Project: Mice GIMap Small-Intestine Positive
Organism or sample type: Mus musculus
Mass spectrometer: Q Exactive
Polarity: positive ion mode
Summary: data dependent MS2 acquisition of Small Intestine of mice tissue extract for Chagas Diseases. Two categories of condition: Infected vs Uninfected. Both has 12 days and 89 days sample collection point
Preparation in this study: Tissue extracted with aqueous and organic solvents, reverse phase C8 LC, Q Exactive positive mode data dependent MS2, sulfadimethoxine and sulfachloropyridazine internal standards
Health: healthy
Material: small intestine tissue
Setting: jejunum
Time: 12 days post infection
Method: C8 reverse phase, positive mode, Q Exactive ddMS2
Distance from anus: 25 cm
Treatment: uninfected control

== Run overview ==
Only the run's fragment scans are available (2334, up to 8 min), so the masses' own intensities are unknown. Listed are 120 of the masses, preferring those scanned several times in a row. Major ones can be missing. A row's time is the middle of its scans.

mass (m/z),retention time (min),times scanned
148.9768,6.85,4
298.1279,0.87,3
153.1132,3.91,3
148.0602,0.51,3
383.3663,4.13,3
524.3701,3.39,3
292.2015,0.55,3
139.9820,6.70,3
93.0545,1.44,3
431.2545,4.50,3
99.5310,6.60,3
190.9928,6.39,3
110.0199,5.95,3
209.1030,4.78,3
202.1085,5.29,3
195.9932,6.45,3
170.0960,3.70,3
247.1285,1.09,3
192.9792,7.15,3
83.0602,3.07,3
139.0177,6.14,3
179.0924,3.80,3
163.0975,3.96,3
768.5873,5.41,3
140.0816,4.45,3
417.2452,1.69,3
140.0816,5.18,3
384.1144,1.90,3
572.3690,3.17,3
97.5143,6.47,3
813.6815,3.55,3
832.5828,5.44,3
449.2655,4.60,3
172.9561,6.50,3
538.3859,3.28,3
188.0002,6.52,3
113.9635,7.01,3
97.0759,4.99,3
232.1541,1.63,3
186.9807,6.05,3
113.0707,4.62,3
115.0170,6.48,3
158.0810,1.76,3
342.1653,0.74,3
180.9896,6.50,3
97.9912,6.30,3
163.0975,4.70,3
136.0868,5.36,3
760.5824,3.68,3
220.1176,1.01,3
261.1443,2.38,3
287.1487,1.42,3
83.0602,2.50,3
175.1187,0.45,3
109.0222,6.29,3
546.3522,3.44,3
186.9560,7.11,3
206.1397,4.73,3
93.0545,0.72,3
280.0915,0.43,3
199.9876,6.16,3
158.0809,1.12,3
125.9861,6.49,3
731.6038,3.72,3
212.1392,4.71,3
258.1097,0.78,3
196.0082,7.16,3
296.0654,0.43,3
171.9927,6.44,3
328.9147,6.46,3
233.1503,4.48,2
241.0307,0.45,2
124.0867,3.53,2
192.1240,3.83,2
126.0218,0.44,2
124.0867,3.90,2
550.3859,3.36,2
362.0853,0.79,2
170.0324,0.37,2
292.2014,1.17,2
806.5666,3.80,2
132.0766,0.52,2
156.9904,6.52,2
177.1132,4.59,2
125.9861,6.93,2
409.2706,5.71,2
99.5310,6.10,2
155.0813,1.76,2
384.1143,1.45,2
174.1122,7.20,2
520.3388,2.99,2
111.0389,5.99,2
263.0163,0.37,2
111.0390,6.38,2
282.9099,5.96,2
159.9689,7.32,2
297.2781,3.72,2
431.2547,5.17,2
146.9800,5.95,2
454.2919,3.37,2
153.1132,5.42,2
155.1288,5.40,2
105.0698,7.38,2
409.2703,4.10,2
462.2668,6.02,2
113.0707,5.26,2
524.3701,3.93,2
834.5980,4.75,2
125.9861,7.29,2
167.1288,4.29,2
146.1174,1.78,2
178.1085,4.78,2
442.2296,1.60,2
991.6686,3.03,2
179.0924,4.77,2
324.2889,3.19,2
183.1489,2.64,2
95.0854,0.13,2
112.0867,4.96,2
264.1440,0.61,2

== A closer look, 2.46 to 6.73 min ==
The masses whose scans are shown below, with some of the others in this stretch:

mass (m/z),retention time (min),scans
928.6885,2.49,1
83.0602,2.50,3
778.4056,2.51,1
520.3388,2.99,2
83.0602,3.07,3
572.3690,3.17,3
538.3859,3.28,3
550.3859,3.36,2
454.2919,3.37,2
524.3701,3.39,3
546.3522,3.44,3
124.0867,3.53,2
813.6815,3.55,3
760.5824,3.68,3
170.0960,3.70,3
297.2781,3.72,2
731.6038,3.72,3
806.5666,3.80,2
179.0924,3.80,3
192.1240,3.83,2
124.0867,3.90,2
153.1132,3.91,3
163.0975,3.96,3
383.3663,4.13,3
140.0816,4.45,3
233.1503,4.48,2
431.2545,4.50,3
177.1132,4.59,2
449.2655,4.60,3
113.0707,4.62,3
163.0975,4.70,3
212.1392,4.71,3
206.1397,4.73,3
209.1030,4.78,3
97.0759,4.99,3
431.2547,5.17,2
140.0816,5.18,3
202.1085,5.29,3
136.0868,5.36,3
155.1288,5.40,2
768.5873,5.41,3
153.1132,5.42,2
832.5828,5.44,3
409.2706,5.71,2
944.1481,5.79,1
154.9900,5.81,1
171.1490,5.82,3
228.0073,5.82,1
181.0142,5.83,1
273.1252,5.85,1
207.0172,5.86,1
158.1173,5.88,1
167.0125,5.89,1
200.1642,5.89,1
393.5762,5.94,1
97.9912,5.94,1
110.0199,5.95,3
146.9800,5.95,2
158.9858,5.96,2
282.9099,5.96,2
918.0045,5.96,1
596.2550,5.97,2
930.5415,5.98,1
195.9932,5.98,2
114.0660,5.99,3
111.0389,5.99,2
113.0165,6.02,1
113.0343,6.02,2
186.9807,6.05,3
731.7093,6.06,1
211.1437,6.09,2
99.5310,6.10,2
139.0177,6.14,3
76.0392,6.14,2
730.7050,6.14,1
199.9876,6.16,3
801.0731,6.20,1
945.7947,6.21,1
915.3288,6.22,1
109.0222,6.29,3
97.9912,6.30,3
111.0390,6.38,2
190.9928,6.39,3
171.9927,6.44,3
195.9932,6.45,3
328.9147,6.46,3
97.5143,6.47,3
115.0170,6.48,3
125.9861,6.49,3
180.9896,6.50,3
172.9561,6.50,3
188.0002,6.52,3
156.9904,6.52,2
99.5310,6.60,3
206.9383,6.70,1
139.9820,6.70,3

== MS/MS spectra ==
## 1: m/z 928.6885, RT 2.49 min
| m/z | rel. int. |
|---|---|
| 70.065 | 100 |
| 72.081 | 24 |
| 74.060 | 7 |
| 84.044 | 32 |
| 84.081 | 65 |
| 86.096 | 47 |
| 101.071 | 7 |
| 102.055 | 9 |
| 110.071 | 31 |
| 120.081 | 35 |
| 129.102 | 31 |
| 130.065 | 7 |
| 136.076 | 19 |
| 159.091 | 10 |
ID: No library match. Formula: undetermined. By mass alone: 159.091 C10H11N2+, 136.076 C8H10NO+, 130.065 C9H8N+, 129.102 C6H13N2O+, 120.081 C8H10N+, 110.071 C5H8N3+, 102.055 C4H8NO2+, 101.071 C4H9N2O+, 86.096 C5H12N+, 84.081 C5H10N+, 84.044 C4H6NO+, 74.060 C3H8NO+, 72.081 C4H10N+, 70.065 C4H8N+.

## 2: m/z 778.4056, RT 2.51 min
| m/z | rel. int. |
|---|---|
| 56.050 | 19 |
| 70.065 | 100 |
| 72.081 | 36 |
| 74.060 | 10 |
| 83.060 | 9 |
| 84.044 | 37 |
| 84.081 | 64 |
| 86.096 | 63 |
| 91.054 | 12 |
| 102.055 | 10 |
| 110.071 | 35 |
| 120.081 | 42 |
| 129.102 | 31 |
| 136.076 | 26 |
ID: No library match. Formula: undetermined. By mass alone: 136.076 C8H10NO+, 129.102 C6H13N2O+, 120.081 C8H10N+, 110.071 C5H8N3+, 102.055 C4H8NO2+, 91.054 C7H7+, 86.096 C5H12N+, 84.081 C5H10N+, 84.044 C4H6NO+, 83.060 C4H7N2+, 74.060 C3H8NO+, 72.081 C4H10N+, 70.065 C4H8N+, 56.050 C3H6N+.

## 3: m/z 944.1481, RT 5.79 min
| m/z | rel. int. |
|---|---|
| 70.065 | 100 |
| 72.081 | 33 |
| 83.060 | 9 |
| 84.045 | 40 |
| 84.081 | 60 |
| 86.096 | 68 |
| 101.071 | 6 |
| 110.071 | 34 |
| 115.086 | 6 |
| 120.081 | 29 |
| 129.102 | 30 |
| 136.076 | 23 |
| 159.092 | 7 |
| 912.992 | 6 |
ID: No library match. Formula: undetermined. By mass alone: 159.092 C10H11N2+, 136.076 C8H10NO+, 129.102 C6H13N2O+, 120.081 C8H10N+, 115.086 C5H11N2O+, 110.071 C5H8N3+, 101.071 C4H9N2O+, 86.096 C5H12N+, 84.081 C5H10N+, 84.045 C4H6NO+, 83.060 C4H7N2+, 72.081 C4H10N+, 70.065 C4H8N+.

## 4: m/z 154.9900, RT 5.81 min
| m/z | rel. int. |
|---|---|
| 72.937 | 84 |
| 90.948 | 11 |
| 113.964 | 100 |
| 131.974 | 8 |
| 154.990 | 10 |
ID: Reads as inorganic or metal-containing ion. (p = 0.80)

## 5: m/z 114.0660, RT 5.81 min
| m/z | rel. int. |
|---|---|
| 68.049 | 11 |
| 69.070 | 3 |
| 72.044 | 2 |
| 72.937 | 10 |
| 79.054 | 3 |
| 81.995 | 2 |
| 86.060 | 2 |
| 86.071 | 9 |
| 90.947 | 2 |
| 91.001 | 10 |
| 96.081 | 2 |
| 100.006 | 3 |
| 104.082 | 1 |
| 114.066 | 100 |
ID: The ion is C4H8N3O+. A better scan would help confirm this.

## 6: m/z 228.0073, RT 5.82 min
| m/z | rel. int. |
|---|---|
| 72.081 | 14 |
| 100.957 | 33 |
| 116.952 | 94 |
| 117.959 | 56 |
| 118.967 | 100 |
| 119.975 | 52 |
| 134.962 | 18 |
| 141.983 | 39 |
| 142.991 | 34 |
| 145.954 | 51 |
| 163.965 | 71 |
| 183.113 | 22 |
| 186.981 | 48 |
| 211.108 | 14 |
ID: Reads as inorganic or metal-containing ion. (p = 0.80)

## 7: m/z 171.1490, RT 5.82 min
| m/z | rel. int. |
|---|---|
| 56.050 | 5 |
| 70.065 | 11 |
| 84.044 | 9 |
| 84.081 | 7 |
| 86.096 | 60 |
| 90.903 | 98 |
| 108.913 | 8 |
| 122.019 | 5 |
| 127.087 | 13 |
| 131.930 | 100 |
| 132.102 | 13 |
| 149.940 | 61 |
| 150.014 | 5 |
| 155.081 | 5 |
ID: The ion is C9H19N2O+. A better scan would help confirm this. Much of the strong signal is not assigned to this ion.

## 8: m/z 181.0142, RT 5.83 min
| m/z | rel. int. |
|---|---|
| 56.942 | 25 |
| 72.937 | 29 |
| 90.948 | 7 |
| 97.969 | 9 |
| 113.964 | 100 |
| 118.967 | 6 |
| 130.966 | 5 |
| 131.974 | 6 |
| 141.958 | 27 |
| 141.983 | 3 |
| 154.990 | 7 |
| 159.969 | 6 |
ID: Reads as inorganic or metal-containing ion. (p = 0.80)

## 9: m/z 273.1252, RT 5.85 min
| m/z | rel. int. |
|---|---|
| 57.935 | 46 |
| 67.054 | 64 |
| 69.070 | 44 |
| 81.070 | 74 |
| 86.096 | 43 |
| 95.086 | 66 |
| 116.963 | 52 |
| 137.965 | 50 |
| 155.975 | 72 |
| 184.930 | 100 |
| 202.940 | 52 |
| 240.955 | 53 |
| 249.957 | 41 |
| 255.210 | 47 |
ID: Reads as iron adduct ion (FeC11H25N2O2+). A better scan would help confirm this. (p = 0.81)

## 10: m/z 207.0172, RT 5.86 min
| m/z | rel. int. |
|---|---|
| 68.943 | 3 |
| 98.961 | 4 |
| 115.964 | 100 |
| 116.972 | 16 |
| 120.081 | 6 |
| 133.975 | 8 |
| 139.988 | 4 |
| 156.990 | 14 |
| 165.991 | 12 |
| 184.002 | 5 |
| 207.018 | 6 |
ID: Reads as inorganic or metal-containing ion. (p = 0.80)

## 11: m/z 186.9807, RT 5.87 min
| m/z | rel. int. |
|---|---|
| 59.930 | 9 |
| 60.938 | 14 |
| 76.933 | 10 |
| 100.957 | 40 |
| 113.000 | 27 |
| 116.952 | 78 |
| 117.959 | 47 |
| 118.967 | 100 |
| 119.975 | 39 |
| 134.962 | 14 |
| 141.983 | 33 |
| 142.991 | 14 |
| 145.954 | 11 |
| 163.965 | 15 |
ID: Reads as inorganic or metal-containing ion. (p = 0.80)

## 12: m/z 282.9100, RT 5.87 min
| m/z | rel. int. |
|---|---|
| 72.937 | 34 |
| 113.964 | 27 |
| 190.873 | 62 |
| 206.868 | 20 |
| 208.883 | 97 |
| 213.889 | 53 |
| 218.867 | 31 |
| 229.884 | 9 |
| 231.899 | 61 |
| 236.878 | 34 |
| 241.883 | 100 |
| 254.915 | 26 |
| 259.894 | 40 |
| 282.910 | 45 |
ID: Reads as inorganic or metal-containing ion. (p = 0.80)

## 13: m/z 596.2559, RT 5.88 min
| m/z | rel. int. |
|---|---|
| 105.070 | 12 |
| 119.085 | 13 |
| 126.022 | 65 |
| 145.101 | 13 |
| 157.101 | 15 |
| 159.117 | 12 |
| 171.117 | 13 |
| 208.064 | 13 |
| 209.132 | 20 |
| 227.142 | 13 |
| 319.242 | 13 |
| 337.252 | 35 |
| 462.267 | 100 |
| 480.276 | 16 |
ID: Tentative composition C26H46NO10S2+. (p = 0.90). Likely class: Steroids and steroid derivatives.
Annotated peaks: 105.070 C8H9+; 119.085 C9H11+; 126.022 C2H8NO3S+; 145.101 C11H13+; 157.101 C12H13+; 159.117 C12H15+; 171.117 C13H15+; 208.064 C7H14NO4S+; 209.132 C16H17+; 227.142 C16H19O+; 319.242 C24H31+; 337.252 C24H33O+

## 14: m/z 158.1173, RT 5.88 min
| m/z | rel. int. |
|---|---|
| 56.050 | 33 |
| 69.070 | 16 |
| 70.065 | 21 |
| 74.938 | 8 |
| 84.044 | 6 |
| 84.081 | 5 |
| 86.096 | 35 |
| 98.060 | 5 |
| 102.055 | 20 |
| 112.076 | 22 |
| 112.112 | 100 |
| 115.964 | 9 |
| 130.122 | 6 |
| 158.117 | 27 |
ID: Likely formula C8H15NO2 ([M+H]+, ion C8H16NO2+). (p = 0.86).
Annotated peaks: 56.050 C3H6N+ (loss of C5H10O2); 69.070 C5H9+ (loss of C3H7NO2); 70.065 C4H8N+ (loss of C4H8O2); 84.044 C4H6NO+ (loss of C4H10O); 84.081 C5H10N+ (loss of C3H6O2); 86.096 C5H12N+ (loss of C3H4O2); 98.060 C5H8NO+ (loss of C3H8O); 102.055 C4H8NO2+ (loss of C4H8); 112.076 C6H10NO+ (loss of C2H6O); 112.112 C7H14N+ (loss of CH2O2); 130.122 C7H16NO+ (loss of CO); 158.117 C8H16NO2+ (precursor)
Structure candidates for C8H15NO2 [M+H]+, most likely first: 2-(ethenylamino)-4-methylpentanoic acid, C=CNC(CC(C)C)C(=O)O (13%); 2-methyl-4-(2-methylpropyl)-1,3-oxazolidin-5-one, CC(C)CC1NC(C)OC1=O (4%); something else (83%)

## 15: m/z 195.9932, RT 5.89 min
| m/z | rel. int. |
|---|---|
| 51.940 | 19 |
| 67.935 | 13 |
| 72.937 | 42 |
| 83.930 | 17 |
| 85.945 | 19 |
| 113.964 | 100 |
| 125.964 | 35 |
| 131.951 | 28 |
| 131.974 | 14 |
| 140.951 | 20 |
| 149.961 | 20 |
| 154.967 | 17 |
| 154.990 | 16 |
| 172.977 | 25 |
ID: Reads as inorganic or metal-containing ion. (p = 0.80)

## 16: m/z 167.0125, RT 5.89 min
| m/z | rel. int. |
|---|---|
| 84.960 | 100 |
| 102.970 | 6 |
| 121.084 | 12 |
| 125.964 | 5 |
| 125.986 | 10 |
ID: Reads as inorganic or metal-containing ion. (p = 0.80)

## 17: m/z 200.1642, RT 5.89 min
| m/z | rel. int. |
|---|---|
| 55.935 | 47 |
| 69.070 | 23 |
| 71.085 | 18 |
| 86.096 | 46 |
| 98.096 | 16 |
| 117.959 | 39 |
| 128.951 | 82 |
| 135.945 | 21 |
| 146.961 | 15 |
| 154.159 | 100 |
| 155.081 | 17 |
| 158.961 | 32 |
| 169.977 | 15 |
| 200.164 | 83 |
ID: The ion is C11H22NO2+.

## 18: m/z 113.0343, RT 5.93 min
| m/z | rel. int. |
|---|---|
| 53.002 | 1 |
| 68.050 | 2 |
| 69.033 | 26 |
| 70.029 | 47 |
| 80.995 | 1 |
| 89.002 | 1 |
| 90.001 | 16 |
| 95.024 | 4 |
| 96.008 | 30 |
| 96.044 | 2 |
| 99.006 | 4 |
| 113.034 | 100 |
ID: [M+H]+ of C4H4N2O2; a weak lead is Uracil, O=c1cc[nH]c(=O)[nH]1 or something close to it. (p = 0.57).
Annotated peaks: 70.029 C3H4NO+ (loss of HNCO); 95.024 C4H3N2O+ (loss of H2O); 96.008 C4H2NO2+ (loss of NH3); 113.034 C4H5N2O2+ (precursor)
Structure candidates for C4H4N2O2 [M+H]+, most likely first: Uracil, O=c1cc[nH]c(=O)[nH]1 (40%); something else (60%)

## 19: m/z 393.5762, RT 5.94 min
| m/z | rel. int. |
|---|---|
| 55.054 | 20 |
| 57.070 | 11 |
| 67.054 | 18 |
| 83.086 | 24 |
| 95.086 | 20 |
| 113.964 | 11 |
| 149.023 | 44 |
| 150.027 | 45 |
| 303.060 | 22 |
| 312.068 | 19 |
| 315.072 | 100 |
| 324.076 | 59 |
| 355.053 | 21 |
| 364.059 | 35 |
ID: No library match. Formula: undetermined. By mass alone: 95.086 C7H11+, 83.086 C6H11+, 67.054 C5H7+, 57.070 C4H9+, 55.054 C4H7+.

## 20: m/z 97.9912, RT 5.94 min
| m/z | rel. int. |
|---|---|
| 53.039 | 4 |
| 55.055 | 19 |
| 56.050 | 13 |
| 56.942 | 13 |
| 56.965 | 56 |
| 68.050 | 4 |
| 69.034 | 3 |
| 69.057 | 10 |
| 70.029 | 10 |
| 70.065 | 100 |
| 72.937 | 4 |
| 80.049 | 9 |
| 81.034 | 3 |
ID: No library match. Formula: undetermined.

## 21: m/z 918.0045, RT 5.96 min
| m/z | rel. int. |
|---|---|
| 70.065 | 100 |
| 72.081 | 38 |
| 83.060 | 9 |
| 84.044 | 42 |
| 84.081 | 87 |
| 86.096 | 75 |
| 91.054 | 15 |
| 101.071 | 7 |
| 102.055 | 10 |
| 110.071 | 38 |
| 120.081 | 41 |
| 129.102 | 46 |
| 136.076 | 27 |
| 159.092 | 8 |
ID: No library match. Formula: undetermined. By mass alone: 159.092 C10H11N2+, 136.076 C8H10NO+, 129.102 C6H13N2O+, 120.081 C8H10N+, 110.071 C5H8N3+, 102.055 C4H8NO2+, 101.071 C4H9N2O+, 91.054 C7H7+, 86.096 C5H12N+, 84.081 C5H10N+, 84.044 C4H6NO+, 83.060 C4H7N2+, 72.081 C4H10N+, 70.065 C4H8N+.

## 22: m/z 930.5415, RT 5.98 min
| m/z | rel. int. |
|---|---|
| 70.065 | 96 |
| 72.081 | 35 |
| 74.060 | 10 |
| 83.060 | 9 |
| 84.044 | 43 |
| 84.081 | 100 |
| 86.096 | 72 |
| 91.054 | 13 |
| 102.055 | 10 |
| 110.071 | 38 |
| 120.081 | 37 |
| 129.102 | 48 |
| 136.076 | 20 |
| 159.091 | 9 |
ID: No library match. Formula: undetermined. By mass alone: 159.091 C10H11N2+, 136.076 C8H10NO+, 129.102 C6H13N2O+, 120.081 C8H10N+, 110.071 C5H8N3+, 102.055 C4H8NO2+, 91.054 C7H7+, 86.096 C5H12N+, 84.081 C5H10N+, 84.044 C4H6NO+, 83.060 C4H7N2+, 74.060 C3H8NO+, 72.081 C4H10N+, 70.065 C4H8N+.

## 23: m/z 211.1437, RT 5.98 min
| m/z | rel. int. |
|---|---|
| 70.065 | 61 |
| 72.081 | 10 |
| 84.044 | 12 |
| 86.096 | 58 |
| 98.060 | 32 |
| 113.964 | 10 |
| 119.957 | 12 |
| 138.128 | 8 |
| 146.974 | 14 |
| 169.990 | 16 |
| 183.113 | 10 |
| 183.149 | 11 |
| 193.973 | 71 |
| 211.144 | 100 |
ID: The ion is C11H19N2O2+. (p = 1.00).
Annotated peaks: 70.065 C4H8N+ (loss of C7H11NO2); 72.081 C4H10N+ (loss of C7H9NO2); 84.044 C4H6NO+ (loss of C7H13NO); 86.096 C5H12N+ (loss of C6H7NO2); 98.060 C5H8NO+ (loss of C6H11NO); 138.128 C9H16N+ (loss of C2H3NO2); 183.113 C9H15N2O2+ (loss of C2H4); 183.149 C10H19N2O+ (loss of CO); 211.144 C11H19N2O2+ (precursor)

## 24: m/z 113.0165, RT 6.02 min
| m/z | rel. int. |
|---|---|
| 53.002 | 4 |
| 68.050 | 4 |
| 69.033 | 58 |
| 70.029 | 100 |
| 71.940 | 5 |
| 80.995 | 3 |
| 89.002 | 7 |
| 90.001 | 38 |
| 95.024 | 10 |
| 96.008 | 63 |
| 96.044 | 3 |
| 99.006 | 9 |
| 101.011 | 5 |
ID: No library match. Formula: undetermined.

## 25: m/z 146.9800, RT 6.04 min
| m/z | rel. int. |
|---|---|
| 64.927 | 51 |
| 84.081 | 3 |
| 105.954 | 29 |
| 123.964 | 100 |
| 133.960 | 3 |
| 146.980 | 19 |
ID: Reads as inorganic or metal-containing ion. (p = 0.80)

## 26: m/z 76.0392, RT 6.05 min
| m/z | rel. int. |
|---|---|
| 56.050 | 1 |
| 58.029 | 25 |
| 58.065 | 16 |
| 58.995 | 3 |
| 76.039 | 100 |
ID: Likely formula C2H5NO2 ([M+H]+, ion C2H6NO2+). (p = 0.99). Likely class: Carboxylic acids and derivatives.
Annotated peaks: 58.029 C2H4NO+ (loss of H2O); 76.039 C2H6NO2+ (precursor)
Structure candidates for C2H5NO2 [M+H]+, most likely first: Glycine, NCC(=O)O (39%); 2-hydroxyacetamide, NC(=O)CO (3%); something else (58%)

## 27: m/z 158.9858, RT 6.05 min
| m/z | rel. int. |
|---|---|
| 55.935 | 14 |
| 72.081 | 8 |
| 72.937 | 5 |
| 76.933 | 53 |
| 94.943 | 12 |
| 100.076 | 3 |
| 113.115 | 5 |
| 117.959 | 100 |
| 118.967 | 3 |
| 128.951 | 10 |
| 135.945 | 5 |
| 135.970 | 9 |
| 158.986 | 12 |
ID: Reads as chromium adduct ion (CrC3H6N3Na+). (p = 0.72)

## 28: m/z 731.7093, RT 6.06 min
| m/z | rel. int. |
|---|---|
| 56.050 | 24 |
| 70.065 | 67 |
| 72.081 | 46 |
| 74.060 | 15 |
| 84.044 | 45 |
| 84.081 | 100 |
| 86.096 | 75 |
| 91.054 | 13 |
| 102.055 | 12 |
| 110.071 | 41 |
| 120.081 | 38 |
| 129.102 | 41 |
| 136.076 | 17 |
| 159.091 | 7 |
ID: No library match. Formula: undetermined. By mass alone: 159.091 C10H11N2+, 136.076 C8H10NO+, 129.102 C6H13N2O+, 120.081 C8H10N+, 110.071 C5H8N3+, 102.055 C4H8NO2+, 91.054 C7H7+, 86.096 C5H12N+, 84.081 C5H10N+, 84.044 C4H6NO+, 74.060 C3H8NO+, 72.081 C4H10N+, 70.065 C4H8N+, 56.050 C3H6N+.

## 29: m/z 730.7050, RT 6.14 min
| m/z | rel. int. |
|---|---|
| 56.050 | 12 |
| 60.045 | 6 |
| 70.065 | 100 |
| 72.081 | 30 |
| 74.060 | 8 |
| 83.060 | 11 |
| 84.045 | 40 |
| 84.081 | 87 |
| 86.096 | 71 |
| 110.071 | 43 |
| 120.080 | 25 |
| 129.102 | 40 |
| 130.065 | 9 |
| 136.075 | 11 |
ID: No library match. Formula candidates: C48H92NO3+, score 0.64. By mass alone: 136.075 C8H10NO+, 130.065 C9H8N+, 120.080 C8H10N+, 86.096 C5H12N+, 84.081 C5H10N+, 84.045 C4H6NO+, 74.060 C3H8NO+, 72.081 C4H10N+, 70.065 C4H8N+, 60.045 C2H6NO+, 56.050 C3H6N+.

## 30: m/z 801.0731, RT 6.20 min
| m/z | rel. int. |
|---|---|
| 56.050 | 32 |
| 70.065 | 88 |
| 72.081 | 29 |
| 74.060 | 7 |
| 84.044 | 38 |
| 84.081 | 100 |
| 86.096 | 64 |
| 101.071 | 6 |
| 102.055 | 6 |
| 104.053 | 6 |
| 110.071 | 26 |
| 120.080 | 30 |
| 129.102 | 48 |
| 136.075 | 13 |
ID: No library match. Formula: undetermined. By mass alone: 136.075 C8H10NO+, 129.102 C6H13N2O+, 120.080 C8H10N+, 110.071 C5H8N3+, 102.055 C4H8NO2+, 101.071 C4H9N2O+, 86.096 C5H12N+, 84.081 C5H10N+, 84.044 C4H6NO+, 74.060 C3H8NO+, 72.081 C4H10N+, 70.065 C4H8N+, 56.050 C3H6N+.

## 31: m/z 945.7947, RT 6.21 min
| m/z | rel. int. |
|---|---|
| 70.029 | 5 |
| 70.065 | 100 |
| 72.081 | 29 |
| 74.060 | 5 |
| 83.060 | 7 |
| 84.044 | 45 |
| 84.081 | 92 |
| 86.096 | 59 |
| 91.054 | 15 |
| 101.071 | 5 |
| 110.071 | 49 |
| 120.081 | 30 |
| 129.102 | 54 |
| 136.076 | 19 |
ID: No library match. Formula: undetermined. By mass alone: 136.076 C8H10NO+, 129.102 C6H13N2O+, 120.081 C8H10N+, 110.071 C5H8N3+, 101.071 C4H9N2O+, 91.054 C7H7+, 86.096 C5H12N+, 84.081 C5H10N+, 84.044 C4H6NO+, 83.060 C4H7N2+, 74.060 C3H8NO+, 72.081 C4H10N+, 70.065 C4H8N+, 70.029 C3H4NO+.

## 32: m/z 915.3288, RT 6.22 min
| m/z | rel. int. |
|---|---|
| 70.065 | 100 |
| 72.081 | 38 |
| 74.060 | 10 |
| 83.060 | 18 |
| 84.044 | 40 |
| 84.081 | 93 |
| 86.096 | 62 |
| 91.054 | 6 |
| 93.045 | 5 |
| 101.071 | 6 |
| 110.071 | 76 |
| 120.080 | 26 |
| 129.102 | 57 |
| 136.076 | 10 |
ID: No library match. Formula: undetermined. By mass alone: 136.076 C8H10NO+, 129.102 C6H13N2O+, 120.080 C8H10N+, 110.071 C5H8N3+, 101.071 C4H9N2O+, 93.045 C5H5N2+, 91.054 C7H7+, 86.096 C5H12N+, 84.081 C5H10N+, 84.044 C4H6NO+, 83.060 C4H7N2+, 74.060 C3H8NO+, 72.081 C4H10N+, 70.065 C4H8N+.

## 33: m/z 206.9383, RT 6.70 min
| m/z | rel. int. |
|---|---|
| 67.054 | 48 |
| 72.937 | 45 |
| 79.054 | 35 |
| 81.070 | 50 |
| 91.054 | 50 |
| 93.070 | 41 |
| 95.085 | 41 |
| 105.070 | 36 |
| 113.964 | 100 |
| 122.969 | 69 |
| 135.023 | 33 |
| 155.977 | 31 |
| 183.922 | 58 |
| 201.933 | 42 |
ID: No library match. Formula: undetermined.

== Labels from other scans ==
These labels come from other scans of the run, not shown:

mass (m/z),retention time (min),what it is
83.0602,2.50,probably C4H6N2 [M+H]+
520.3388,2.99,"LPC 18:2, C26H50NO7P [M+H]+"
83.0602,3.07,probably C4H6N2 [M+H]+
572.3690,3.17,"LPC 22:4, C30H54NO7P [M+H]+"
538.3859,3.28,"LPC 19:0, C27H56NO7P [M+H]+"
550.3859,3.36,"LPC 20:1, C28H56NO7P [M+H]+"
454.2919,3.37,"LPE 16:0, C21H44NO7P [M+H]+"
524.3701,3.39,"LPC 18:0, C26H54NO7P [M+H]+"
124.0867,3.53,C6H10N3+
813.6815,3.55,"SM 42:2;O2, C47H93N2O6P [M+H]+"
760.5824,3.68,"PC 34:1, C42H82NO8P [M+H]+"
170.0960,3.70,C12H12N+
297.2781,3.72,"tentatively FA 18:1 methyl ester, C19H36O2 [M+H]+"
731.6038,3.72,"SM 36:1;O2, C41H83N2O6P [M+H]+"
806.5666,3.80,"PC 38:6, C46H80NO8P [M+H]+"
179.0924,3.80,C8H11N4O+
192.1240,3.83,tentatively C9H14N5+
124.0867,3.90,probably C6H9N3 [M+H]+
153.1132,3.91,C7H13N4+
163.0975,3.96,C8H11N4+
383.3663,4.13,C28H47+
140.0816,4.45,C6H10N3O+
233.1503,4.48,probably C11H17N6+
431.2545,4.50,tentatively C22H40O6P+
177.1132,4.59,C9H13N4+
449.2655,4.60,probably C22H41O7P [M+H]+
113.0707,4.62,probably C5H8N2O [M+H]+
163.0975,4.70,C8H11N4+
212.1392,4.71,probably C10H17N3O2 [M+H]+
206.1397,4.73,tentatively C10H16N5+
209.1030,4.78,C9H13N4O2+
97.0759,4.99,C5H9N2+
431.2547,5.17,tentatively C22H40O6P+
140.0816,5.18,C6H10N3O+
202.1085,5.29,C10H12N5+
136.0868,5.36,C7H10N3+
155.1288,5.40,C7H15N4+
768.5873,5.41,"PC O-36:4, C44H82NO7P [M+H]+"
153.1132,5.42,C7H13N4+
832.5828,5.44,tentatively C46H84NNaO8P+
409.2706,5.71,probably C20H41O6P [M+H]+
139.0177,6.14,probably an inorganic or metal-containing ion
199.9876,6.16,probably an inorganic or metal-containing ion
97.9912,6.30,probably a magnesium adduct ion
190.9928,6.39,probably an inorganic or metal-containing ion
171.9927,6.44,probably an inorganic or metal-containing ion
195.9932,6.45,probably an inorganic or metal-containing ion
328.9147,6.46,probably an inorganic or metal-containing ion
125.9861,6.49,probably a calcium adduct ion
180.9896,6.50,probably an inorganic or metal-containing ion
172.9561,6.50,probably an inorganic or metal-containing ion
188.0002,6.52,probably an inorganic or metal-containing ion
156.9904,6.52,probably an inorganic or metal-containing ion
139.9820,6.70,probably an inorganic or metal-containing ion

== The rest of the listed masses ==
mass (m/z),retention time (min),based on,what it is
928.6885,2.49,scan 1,unassigned
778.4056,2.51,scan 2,unassigned
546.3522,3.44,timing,probably [M+Na]+ of the molecule that gives 524.3701 (LPC 18:0)
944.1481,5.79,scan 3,unassigned
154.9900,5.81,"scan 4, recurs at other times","probably an inorganic or metal-containing ion (perhaps background, or a peak's tail)"
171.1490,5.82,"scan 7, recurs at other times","probably C9H19N2O+ (the spectrum may be mixed) (perhaps background, or a peak's tail)"
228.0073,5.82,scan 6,probably an inorganic or metal-containing ion
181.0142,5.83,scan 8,probably an inorganic or metal-containing ion
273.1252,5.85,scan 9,probably an iron adduct ion
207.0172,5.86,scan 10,probably an inorganic or metal-containing ion
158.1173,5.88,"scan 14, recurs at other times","probably C8H15NO2 [M+H]+ (perhaps background, or a peak's tail)"
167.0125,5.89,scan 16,probably an inorganic or metal-containing ion
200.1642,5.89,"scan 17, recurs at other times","probably C11H22NO2+ (perhaps background, or a peak's tail)"
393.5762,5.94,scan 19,unassigned
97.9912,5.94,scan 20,unassigned
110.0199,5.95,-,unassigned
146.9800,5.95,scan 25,probably an inorganic or metal-containing ion
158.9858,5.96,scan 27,probably a chromium adduct ion
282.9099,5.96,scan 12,probably an inorganic or metal-containing ion
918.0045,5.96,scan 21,unassigned
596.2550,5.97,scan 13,tentatively C26H46NO10S2+
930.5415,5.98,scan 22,unassigned
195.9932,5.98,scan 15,probably an inorganic or metal-containing ion
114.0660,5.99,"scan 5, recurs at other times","probably C4H8N3O+ (perhaps background, or a peak's tail)"
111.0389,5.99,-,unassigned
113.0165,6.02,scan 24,unassigned
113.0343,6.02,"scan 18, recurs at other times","tentatively Uracil or an isomer, C4H4N2O2 [M+H]+ (perhaps background, or a peak's tail)"
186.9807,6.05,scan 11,probably an inorganic or metal-containing ion
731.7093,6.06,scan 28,unassigned
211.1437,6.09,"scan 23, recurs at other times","C11H19N2O2+ (perhaps background, or a peak's tail)"
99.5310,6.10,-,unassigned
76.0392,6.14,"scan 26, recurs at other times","probably C2H5NO2 [M+H]+ (perhaps background, or a peak's tail)"
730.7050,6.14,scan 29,unassigned
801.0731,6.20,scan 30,unassigned
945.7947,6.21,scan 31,unassigned
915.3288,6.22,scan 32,unassigned
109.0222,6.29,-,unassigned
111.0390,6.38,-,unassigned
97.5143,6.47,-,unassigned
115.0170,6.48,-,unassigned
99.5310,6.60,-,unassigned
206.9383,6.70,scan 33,unassigned

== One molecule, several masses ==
- At 3.39 min, 2 masses probably come from one molecule, LPC 18:0 (C26H54NO7P): 524.3701 [M+H]+ and 546.3522 [M+Na]+.